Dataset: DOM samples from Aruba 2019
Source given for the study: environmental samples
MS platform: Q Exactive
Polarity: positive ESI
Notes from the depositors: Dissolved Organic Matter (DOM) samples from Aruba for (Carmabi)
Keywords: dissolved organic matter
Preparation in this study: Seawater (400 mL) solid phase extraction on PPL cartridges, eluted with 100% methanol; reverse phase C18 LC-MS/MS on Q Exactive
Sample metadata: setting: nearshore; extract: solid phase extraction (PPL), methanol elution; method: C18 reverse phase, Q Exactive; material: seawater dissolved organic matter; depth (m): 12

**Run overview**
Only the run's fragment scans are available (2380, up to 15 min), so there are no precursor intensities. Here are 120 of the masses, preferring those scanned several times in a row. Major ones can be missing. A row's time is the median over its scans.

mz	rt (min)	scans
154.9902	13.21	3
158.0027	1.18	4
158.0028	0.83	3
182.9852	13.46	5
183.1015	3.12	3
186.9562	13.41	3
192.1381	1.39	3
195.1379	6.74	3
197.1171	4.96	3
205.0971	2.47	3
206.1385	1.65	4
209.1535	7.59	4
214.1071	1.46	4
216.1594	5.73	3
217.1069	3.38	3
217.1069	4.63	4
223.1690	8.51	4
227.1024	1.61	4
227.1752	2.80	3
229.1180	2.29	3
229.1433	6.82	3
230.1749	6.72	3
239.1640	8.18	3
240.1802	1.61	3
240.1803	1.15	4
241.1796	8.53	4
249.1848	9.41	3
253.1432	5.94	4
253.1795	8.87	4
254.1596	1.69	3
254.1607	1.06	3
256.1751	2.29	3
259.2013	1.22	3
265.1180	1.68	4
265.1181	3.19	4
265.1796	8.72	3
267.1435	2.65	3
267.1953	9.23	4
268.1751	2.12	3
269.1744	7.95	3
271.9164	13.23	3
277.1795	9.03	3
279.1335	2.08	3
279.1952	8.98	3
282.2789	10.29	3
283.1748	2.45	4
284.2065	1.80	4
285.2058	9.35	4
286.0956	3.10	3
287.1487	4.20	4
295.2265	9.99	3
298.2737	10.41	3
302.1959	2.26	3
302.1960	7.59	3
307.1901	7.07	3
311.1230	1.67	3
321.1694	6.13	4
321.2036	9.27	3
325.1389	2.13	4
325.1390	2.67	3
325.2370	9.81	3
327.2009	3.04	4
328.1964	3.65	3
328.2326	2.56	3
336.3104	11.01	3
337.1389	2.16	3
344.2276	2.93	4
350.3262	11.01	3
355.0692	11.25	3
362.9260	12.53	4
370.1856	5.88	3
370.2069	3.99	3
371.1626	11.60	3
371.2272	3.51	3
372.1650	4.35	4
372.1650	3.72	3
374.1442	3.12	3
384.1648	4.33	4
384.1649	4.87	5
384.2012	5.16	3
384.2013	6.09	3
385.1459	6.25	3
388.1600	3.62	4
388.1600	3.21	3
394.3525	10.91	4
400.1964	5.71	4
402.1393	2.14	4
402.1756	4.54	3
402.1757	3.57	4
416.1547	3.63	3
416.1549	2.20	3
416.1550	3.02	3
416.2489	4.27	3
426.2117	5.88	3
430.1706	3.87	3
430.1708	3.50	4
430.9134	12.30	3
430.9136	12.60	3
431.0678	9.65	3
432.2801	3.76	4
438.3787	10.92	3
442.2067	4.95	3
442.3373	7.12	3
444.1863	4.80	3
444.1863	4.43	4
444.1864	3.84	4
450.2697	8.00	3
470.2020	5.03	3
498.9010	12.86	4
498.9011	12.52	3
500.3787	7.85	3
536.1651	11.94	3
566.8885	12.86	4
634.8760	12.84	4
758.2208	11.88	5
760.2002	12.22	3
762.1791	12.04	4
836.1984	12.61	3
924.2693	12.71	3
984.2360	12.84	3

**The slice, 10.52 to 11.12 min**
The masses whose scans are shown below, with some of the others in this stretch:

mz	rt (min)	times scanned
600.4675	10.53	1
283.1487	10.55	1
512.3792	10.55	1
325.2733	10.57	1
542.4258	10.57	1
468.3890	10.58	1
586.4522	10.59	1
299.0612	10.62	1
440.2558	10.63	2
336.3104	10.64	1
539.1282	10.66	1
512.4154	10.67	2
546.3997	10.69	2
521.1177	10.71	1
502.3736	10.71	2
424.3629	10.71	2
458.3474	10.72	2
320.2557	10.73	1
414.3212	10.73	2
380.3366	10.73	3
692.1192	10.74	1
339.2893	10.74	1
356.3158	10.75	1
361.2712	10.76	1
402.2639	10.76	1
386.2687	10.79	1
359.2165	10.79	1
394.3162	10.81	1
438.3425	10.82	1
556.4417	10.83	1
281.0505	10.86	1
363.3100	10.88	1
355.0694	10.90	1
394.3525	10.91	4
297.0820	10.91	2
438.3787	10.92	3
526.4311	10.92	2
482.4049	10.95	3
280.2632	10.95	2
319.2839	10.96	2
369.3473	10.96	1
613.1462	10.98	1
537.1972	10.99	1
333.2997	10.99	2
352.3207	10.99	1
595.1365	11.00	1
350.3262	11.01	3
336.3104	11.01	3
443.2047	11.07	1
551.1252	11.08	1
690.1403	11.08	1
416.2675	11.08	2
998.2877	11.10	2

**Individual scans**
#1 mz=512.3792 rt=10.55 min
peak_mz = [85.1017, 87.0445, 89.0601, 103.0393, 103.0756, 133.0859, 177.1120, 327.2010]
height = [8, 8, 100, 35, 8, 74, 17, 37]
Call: C25H54NO9+; most likely C25H50O9 as [M+NH4]+. No structure assigned.
Fragment ions:
- 85.1017 C6H13+
- 87.0445 C4H7O2+
- 89.0601 C4H9O2+
- 103.0393 C4H7O3+
- 103.0756 C5H11O2+
- 133.0859 C6H13O3+
- 177.1120 C8H17O4+
- 327.2010 C14H31O8+
Candidates for C25H50O9 [M+NH4]+, with the chance of each:
- CCCCCCCCCCCOCCOCCOCCOCCOCCOCCOCC(=O)O (0.43)
- other (0.57)

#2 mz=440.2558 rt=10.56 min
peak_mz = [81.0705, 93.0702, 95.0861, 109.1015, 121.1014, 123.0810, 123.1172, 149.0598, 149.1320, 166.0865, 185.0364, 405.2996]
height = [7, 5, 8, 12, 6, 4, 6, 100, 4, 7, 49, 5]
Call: Tentative composition C24H39ClNO4+.
Fragment ions:
- 81.0705 C6H9+
- 93.0702 C7H9+
- 95.0861 C7H11+
- 109.1015 C8H13+
- 121.1014 C9H13+
- 123.0810 C8H11O+
- 123.1172 C9H15+
- 149.0598 C9H9O2+
- 149.1320 C11H17+
- 166.0865 C9H12NO2+
- 185.0364 C9H10ClO2+

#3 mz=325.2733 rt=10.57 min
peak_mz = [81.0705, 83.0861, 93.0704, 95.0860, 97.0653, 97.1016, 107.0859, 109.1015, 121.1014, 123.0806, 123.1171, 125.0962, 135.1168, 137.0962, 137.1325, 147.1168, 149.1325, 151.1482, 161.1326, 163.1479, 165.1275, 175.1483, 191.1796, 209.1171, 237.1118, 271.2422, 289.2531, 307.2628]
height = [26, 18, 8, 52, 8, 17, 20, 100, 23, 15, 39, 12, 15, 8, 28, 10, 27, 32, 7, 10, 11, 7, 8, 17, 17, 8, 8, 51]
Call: Level 3: related to FA 20:2, with +O (+15.9949 Da). (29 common, 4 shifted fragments) Formula C20H36O3, [M+H]+. Suggests an extra oxygen (hydroxylated or oxidized form). Treat the relationship as a lead only.
Fragment ions:
- 81.0705 C6H9+
- 83.0861 C6H11+
- 93.0704 C7H9+
- 95.0860 C7H11+
- 97.0653 C6H9O+
- 97.1016 C7H13+
- 107.0859 C8H11+
- 109.1015 C8H13+
- 121.1014 C9H13+
- 123.0806 C8H11O+
- 123.1171 C9H15+
- 125.0962 C8H13O+
- 135.1168 C10H15+
- 137.0962 C9H13O+
- 137.1325 C10H17+
- 147.1168 C11H15+
- 149.1325 C11H17+
- 151.1482 C11H19+
- 161.1326 C12H17+
- 163.1479 C12H19+
- 165.1275 C11H17O+
- 175.1483 C13H19+
- 191.1796 C14H23+
- 289.2531 C20H33O+ (2 H2O lost)
- 307.2628 C20H35O2+ (H2O lost)

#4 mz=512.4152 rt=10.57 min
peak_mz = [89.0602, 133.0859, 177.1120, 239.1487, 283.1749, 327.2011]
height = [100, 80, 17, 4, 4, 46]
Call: C26H58NO8+; most likely C26H54O8 as [M+NH4]+. No structure assigned. Likely class: Organooxygen compounds.
Fragment ions:
- 89.0602 C4H9O2+
- 133.0859 C6H13O3+
- 177.1120 C8H17O4+
- 239.1487 C10H23O6+
- 283.1749 C12H27O7+
- 327.2011 C14H31O8+

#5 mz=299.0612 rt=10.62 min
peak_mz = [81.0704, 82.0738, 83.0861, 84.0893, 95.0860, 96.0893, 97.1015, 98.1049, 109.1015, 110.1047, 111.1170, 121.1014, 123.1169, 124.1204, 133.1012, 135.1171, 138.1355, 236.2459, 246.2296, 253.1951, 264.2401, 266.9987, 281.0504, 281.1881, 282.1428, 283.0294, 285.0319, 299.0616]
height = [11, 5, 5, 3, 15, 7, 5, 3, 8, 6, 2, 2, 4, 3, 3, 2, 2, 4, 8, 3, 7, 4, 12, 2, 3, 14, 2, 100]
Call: Neutral losses: H2O to 281.0504. Low-mass fragments fit 97.1015 C7H13+, 95.0860 C7H11+, 83.0861 C6H11+, 81.0704 C6H9+. No confident formula. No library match.

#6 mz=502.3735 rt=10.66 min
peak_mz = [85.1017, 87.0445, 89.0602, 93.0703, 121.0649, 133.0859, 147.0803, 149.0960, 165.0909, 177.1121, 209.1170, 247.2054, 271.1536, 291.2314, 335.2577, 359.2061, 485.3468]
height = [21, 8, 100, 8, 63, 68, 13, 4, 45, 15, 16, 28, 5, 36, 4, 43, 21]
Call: The ion is C27H52NO7+. Likely class: Benzene and substituted derivatives.
Fragment ions:
- 85.1017 C6H13+
- 87.0445 C4H7O2+
- 93.0703 C7H9+
- 121.0649 C8H9O+
- 147.0803 C10H11O+
- 149.0960 C10H13O+
- 165.0909 C10H13O2+
- 209.1170 C12H17O3+
- 247.2054 C17H27O+
- 271.1536 C14H23O5+
- 359.2061 C18H31O7+
- 485.3468 C27H49O7+ (NH3 lost)

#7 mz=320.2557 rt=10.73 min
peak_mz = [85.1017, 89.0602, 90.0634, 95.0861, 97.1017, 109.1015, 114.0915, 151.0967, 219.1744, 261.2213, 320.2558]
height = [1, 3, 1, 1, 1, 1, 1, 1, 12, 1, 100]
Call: The ion is C18H35NNaO2+. Likely class: Fatty Acyls. Another ion of the same compound would help confirm this.
Fragment ions:
- 85.1017 C6H13+
- 95.0861 C7H11+
- 97.1017 C7H13+
- 109.1015 C8H13+
- 114.0915 C6H12NO+
- 219.1744 C15H23O+
- 261.2213 C18H29O+
- 320.2558 precursor

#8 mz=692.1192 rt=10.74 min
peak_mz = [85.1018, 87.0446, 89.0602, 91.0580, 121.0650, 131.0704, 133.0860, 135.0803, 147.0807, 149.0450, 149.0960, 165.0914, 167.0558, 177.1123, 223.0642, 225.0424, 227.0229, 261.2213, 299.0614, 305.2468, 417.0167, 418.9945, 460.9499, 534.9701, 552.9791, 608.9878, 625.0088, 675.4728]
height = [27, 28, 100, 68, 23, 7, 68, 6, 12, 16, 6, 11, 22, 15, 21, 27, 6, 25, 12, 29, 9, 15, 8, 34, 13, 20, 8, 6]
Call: Low-mass fragments fit 165.0914 C10H13O2+, 149.0960 C10H13O+, 149.0450 C5H9O5+, 135.0803 C9H11O+, 133.0860 C6H13O3+, 131.0704 C6H11O3+, 121.0650 C8H9O+, 89.0602 C4H9O2+, 87.0446 C4H7O2+, 85.1018 C6H13+. No confident formula. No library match.

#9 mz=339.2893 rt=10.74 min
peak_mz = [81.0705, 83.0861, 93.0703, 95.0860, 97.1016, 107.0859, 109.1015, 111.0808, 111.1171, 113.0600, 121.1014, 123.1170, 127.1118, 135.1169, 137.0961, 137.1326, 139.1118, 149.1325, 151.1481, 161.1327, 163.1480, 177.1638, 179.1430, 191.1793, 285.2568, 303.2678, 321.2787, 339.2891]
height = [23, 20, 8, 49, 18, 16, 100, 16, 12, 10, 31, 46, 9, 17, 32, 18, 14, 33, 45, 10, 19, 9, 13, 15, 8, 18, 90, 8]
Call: Level 3: related to FA 18:2, with +C3H6O (+58.0419 Da). (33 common, 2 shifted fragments) Ion C21H39O3+, neutral C21H38O3. The formula is firmer than the structure.
Fragment ions:
- 81.0705 C6H9+
- 83.0861 C6H11+
- 93.0703 C7H9+
- 95.0860 C7H11+
- 97.1016 C7H13+
- 107.0859 C8H11+
- 109.1015 C8H13+
- 111.0808 C7H11O+
- 111.1171 C8H15+
- 121.1014 C9H13+
- 123.1170 C9H15+
- 135.1169 C10H15+
- 137.0961 C9H13O+
- 137.1326 C10H17+
- 139.1118 C9H15O+
- 149.1325 C11H17+
- 151.1481 C11H19+
- 161.1327 C12H17+
- 163.1480 C12H19+
- 179.1430 C12H19O+
- 303.2678 C21H35O+ (2 H2O lost)
- 321.2787 C21H37O2+ (H2O lost)
- 339.2891 precursor

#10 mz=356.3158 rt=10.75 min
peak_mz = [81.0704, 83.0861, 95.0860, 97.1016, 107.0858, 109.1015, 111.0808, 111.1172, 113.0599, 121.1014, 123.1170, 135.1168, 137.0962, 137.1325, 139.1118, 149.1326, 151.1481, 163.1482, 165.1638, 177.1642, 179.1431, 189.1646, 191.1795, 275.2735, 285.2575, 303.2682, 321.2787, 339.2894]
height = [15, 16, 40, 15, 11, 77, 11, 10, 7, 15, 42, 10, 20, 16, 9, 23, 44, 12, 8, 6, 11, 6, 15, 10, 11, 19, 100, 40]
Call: C21H42NO3+; most likely C21H38O3 as [M+NH4]+. No structure assigned.
Fragment ions:
- 81.0704 C6H9+
- 83.0861 C6H11+
- 95.0860 C7H11+
- 97.1016 C7H13+
- 107.0858 C8H11+
- 109.1015 C8H13+
- 111.0808 C7H11O+
- 111.1172 C8H15+
- 113.0599 C6H9O2+
- 121.1014 C9H13+
- 123.1170 C9H15+
- 135.1168 C10H15+
- 137.0962 C9H13O+
- 137.1325 C10H17+
- 139.1118 C9H15O+
- 149.1326 C11H17+
- 151.1481 C11H19+
- 163.1482 C12H19+
- 165.1638 C12H21+
- 177.1642 C13H21+
- 179.1431 C12H19O+
- 189.1646 C14H21+
- 191.1795 C14H23+
- 275.2735 C20H35+
- 285.2575 C21H33+
- 303.2682 C21H35O+ (2 H2O + NH3 lost)
- 321.2787 C21H37O2+ (H2O + NH3 lost)
- 339.2894 C21H39O3+ (NH3 lost)

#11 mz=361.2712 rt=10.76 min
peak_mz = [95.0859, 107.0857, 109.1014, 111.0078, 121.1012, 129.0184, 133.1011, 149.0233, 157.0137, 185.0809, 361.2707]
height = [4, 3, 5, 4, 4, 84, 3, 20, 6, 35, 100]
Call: Appears at about the same time as scan 10, and the two masses fit one molecule, C21H38O3, as [M+NH4]+ there and [M+Na]+ here. That would make the ion C21H38NaO3+.

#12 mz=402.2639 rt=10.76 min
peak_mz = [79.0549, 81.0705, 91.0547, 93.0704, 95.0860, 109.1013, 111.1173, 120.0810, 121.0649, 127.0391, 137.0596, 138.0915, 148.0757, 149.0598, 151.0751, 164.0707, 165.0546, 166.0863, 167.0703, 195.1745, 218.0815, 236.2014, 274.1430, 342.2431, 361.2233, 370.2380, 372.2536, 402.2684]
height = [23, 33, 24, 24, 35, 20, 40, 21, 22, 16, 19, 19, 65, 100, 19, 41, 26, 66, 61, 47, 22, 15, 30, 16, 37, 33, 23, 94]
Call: Neutral losses: CH2O to 372.2536, CH4O to 370.2380, C2H4O2 to 342.2431. Tentative formulas, best first: C24H36NO4+ 0.81. The first would be C24H35NO4 as [M+H]+. Under C24H36NO4+: assigned ions: 372.2536 C23H34NO3+, 370.2380 C23H32NO3+, 342.2431 C22H32NO2+, 236.2014 C15H26NO+, 218.0815 C12H12NO3+, 195.1745 C13H23O+, 167.0703 C9H11O3+, 166.0863 C9H12NO2+, 165.0546 C9H9O3+, 164.0707 C9H10NO2+, 151.0751 C9H11O2+, 149.0598 C9H9O2+, 148.0757 C9H10NO+, 138.0915 C8H12NO+, 137.0596 C8H9O2+, 127.0391 C6H7O3+, 121.0649 C8H9O+, 120.0810 C8H10N+, 111.1173 C8H15+, 109.1013 C8H13+, 95.0860 C7H11+, 93.0704 C7H9+, 91.0547 C7H7+, 81.0705 C6H9+, 79.0549 C6H7+. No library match.

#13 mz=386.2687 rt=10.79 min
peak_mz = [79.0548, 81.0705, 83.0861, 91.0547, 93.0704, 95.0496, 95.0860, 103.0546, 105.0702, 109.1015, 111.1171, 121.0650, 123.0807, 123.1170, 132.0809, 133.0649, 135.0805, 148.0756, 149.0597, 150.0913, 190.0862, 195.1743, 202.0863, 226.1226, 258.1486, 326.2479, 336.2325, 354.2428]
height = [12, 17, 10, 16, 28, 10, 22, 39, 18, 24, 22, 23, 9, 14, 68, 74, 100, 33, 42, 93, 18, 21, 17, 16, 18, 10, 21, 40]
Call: The ion is C24H36NO3+.
Fragment ions:
- 79.0548 C6H7+
- 81.0705 C6H9+
- 83.0861 C6H11+
- 91.0547 C7H7+
- 93.0704 C7H9+
- 95.0496 C6H7O+
- 95.0860 C7H11+
- 103.0546 C8H7+
- 105.0702 C8H9+
- 109.1015 C8H13+
- 111.1171 C8H15+
- 121.0650 C8H9O+
- 123.0807 C8H11O+
- 123.1170 C9H15+
- 132.0809 C9H10N+
- 133.0649 C9H9O+
- 135.0805 C9H11O+
- 148.0756 C9H10NO+
- 149.0597 C9H9O2+
- 150.0913 C9H12NO+
- 190.0862 C11H12NO2+
- 195.1743 C13H23O+
- 202.0863 C12H12NO2+
- 226.1226 C15H16NO+
- 258.1486 C16H20NO2+
- 326.2479 C22H32NO+ (C2H4O2 lost)
- 336.2325 C23H30NO+
- 354.2428 C23H32NO2+ (CH4O lost)

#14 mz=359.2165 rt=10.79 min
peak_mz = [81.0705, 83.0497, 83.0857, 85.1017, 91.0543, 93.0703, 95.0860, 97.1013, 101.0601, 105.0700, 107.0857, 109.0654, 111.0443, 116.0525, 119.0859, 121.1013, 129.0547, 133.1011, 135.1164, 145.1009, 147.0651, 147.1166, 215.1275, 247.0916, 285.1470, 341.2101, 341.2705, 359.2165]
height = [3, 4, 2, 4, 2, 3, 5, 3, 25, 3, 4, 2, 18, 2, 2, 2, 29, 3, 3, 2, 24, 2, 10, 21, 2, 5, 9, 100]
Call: Low-mass fragments fit 147.1166 C11H15+, 147.0651 C6H11O4+, 145.1009 C11H13+, 133.1011 C10H13+, 129.0547 C6H9O3+, 121.1013 C9H13+, 119.0859 C9H11+, 111.0443 C6H7O2+, 109.0654 C7H9O+, 107.0857 C8H11+, 105.0700 C8H9+, 101.0601 C5H9O2+, 97.1013 C7H13+, 95.0860 C7H11+, 93.0703 C7H9+, 91.0543 C7H7+, 85.1017 C6H13+, 83.0857 C6H11+, 83.0497 C5H7O+. No confident formula. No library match.

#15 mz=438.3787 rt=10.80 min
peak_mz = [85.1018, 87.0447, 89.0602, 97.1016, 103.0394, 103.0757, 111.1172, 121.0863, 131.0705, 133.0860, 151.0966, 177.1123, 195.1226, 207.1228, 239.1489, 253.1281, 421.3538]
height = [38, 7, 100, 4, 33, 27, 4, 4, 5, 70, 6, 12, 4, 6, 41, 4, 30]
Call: C23H52NO6+; most likely C23H48O6 as [M+NH4]+. No structure assigned. Likely class: Organooxygen compounds.
Fragment ions:
- 85.1018 C6H13+
- 87.0447 C4H7O2+
- 97.1016 C7H13+
- 103.0394 C4H7O3+
- 103.0757 C5H11O2+
- 111.1172 C8H15+
- 121.0863 C5H13O3+
- 131.0705 C6H11O3+
- 151.0966 C6H15O4+
- 195.1226 C8H19O5+
- 207.1228 C9H19O5+
- 239.1489 C10H23O6+
- 421.3538 C23H49O6+ (NH3 lost)

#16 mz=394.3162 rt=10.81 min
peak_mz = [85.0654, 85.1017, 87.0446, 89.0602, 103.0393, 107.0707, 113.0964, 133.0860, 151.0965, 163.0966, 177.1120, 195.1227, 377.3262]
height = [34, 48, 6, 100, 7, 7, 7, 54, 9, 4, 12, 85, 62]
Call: C20H44NO6+; most likely C20H40O6 as [M+NH4]+. No structure assigned.
Fragment ions:
- 85.0654 C5H9O+
- 85.1017 C6H13+
- 87.0446 C4H7O2+
- 89.0602 C4H9O2+
- 103.0393 C4H7O3+
- 107.0707 C4H11O3+
- 113.0964 C7H13O+
- 133.0860 C6H13O3+
- 151.0965 C6H15O4+
- 163.0966 C7H15O4+
- 177.1120 C8H17O4+
- 195.1227 C8H19O5+

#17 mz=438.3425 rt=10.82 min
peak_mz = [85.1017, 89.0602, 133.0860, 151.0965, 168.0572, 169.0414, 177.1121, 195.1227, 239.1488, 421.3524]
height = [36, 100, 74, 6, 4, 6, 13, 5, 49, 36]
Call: C22H48NO7+; most likely C22H44O7 as [M+NH4]+. No structure assigned.
Fragment ions:
- 85.1017 C6H13+
- 89.0602 C4H9O2+
- 133.0860 C6H13O3+
- 151.0965 C6H15O4+
- 177.1121 C8H17O4+
- 195.1227 C8H19O5+
- 239.1488 C10H23O6+

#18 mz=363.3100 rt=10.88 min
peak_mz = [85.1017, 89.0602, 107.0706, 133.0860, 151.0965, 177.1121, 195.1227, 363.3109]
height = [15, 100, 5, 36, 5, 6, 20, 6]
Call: The ion is C20H43O5+.
Fragment ions:
- 85.1017 C6H13+
- 107.0706 C4H11O3+
- 151.0965 C6H15O4+
- 195.1227 C8H19O5+
- 363.3109 precursor

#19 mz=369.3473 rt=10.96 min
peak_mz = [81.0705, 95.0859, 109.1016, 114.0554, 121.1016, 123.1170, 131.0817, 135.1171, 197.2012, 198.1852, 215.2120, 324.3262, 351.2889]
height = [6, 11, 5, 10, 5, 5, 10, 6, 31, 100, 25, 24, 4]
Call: C22H45N2O2+; most likely C22H44N2O2 as [M+H]+. No structure assigned.
Fragment ions:
- 81.0705 C6H9+
- 95.0859 C7H11+
- 109.1016 C8H13+
- 114.0554 C5H8NO2+
- 121.1016 C9H13+
- 123.1170 C9H15+
- 131.0817 C5H11N2O2+
- 135.1171 C10H15+
- 197.2012 C12H25N2+
- 198.1852 C12H24NO+
- 215.2120 C12H27N2O+
- 324.3262 C21H42NO+ (CH3NO lost)
Candidates for C22H44N2O2 [M+H]+, with the chance of each:
- N-[2-(decanoylamino)ethyl]decanamide, CCCCCCCCCC(=O)NCCNC(=O)CCCCCCCCC (0.35)
- other (0.65)

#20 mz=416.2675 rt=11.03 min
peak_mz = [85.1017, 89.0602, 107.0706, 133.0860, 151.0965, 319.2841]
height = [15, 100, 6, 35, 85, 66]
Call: [M+NH4]+ of C18H38O7S; probably 2-[2-(2-dodecoxyethoxy)ethoxy]ethyl hydrogen sulfate, CCCCCCCCCCCCOCCOCCOCCOS(=O)(=O)O or a near isomer. Likely class: Organic sulfuric acids and derivatives.
Fragment ions:
- 85.1017 C6H13+
- 89.0602 C4H9O2+
- 107.0706 C4H11O3+
- 133.0860 C6H13O3+
- 151.0965 C6H15O4+
- 319.2841 C18H39O4+ (H3NO3S lost)

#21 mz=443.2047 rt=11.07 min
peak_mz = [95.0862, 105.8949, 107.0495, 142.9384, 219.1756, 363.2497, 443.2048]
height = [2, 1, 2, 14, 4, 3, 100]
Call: Appears at about the same time as scan 20, and the two masses fit one molecule, C18H38O7S, as [M+NH4]+ there and [M+2Na-H]+ here. Without that clue: Neutral losses: SO3 to 363.2497. Low-mass fragments fit 107.0495 C7H7O+. No confident formula. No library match.

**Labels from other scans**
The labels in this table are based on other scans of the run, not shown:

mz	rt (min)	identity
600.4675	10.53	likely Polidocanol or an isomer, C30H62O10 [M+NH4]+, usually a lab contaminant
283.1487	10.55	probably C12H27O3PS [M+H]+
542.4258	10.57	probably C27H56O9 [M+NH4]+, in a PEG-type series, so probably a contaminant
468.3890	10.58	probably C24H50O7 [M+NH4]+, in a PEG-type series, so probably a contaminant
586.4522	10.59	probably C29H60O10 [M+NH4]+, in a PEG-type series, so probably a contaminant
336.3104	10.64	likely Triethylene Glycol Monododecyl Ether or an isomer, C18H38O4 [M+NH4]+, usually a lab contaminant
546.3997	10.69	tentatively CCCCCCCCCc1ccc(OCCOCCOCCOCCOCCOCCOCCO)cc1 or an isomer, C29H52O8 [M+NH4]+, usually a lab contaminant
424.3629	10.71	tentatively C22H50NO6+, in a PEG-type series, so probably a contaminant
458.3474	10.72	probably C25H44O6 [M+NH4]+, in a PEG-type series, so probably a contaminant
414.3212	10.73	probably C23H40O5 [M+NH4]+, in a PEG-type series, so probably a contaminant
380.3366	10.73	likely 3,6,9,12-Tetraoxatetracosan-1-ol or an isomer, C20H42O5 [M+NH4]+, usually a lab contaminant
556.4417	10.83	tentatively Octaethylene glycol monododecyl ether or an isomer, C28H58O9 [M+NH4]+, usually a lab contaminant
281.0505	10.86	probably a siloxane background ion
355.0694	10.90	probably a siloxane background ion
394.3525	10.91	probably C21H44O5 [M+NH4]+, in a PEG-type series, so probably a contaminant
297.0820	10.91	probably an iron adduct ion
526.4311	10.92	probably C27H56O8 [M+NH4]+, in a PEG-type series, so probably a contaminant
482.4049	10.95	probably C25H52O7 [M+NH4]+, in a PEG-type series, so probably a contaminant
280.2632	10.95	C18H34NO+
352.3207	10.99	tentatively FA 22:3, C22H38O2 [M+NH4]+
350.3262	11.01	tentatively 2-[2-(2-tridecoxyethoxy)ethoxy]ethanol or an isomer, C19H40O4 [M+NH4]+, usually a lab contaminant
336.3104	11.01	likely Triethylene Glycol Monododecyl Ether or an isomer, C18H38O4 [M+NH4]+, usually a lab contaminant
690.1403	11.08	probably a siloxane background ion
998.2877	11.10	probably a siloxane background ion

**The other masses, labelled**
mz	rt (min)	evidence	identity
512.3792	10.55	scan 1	probably C25H50O9 [M+NH4]+
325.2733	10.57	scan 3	probably C20H36O3 [M+H]+
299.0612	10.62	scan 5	unknown
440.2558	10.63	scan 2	tentatively C24H39ClNO4+
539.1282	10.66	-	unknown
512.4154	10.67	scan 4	probably C26H54O8 [M+NH4]+, in a PEG-type series, so probably a contaminant
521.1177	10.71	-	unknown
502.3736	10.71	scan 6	C27H52NO7+, in a PEG-type series, so probably a contaminant
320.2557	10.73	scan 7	probably C18H35NNaO2+
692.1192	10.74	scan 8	unknown
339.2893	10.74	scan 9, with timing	probably [M+H]+ of the molecule that gives 356.3158 (C21H38O3)
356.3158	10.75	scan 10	probably C21H38O3 [M+NH4]+
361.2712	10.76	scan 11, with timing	probably [M+Na]+ of the molecule that gives 356.3158 (C21H38O3)
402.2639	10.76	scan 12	unknown
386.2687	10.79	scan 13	C24H36NO3+
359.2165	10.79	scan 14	unknown
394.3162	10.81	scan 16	probably C20H40O6 [M+NH4]+
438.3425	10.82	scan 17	probably C22H44O7 [M+NH4]+
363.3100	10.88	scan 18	C20H43O5+
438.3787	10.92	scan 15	probably C23H48O6 [M+NH4]+, in a PEG-type series, so probably a contaminant
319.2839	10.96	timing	probably [M+H]+ of the molecule that gives 336.3104 (likely Triethylene Glycol Monododecyl Ether or an isomer), usually a lab contaminant
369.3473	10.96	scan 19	probably C22H44N2O2 [M+H]+
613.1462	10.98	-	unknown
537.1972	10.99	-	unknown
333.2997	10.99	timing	probably [M+H]+ of the molecule that gives 350.3262 (tentatively 2-[2-(2-tridecoxyethoxy)ethoxy]ethanol or an isomer), usually a lab contaminant
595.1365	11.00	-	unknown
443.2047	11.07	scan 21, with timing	probably [M+2Na-H]+ of the molecule that gives 416.2675 (C18H38O7S), usually a lab contaminant
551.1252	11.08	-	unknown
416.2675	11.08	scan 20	likely 2-[2-(2-dodecoxyethoxy)ethoxy]ethyl hydrogen sulfate or an isomer, C18H38O7S [M+NH4]+, usually a lab contaminant

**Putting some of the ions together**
- At 10.75 min, 3 masses probably come from one molecule, C21H38O3: 356.3158 [M+NH4]+, 339.2893 [M+H]+ and 361.2712 [M+Na]+.
- At 11.01 min, 2 masses probably come from one molecule, tentatively 2-[2-(2-tridecoxyethoxy)ethoxy]ethanol or an isomer (C19H40O4), usually a lab contaminant: 350.3262 [M+NH4]+ and 333.2997 [M+H]+.
- At 11.01 min, 2 masses probably come from one molecule, likely Triethylene Glycol Monododecyl Ether or an isomer (C18H38O4), usually a lab contaminant: 336.3104 [M+NH4]+ and 319.2839 [M+H]+.
- At 11.08 min, 2 masses probably come from one molecule, likely 2-[2-(2-dodecoxyethoxy)ethoxy]ethyl hydrogen sulfate or an isomer (C18H38O7S), usually a lab contaminant: 416.2675 [M+NH4]+ and 443.2047 [M+2Na-H]+.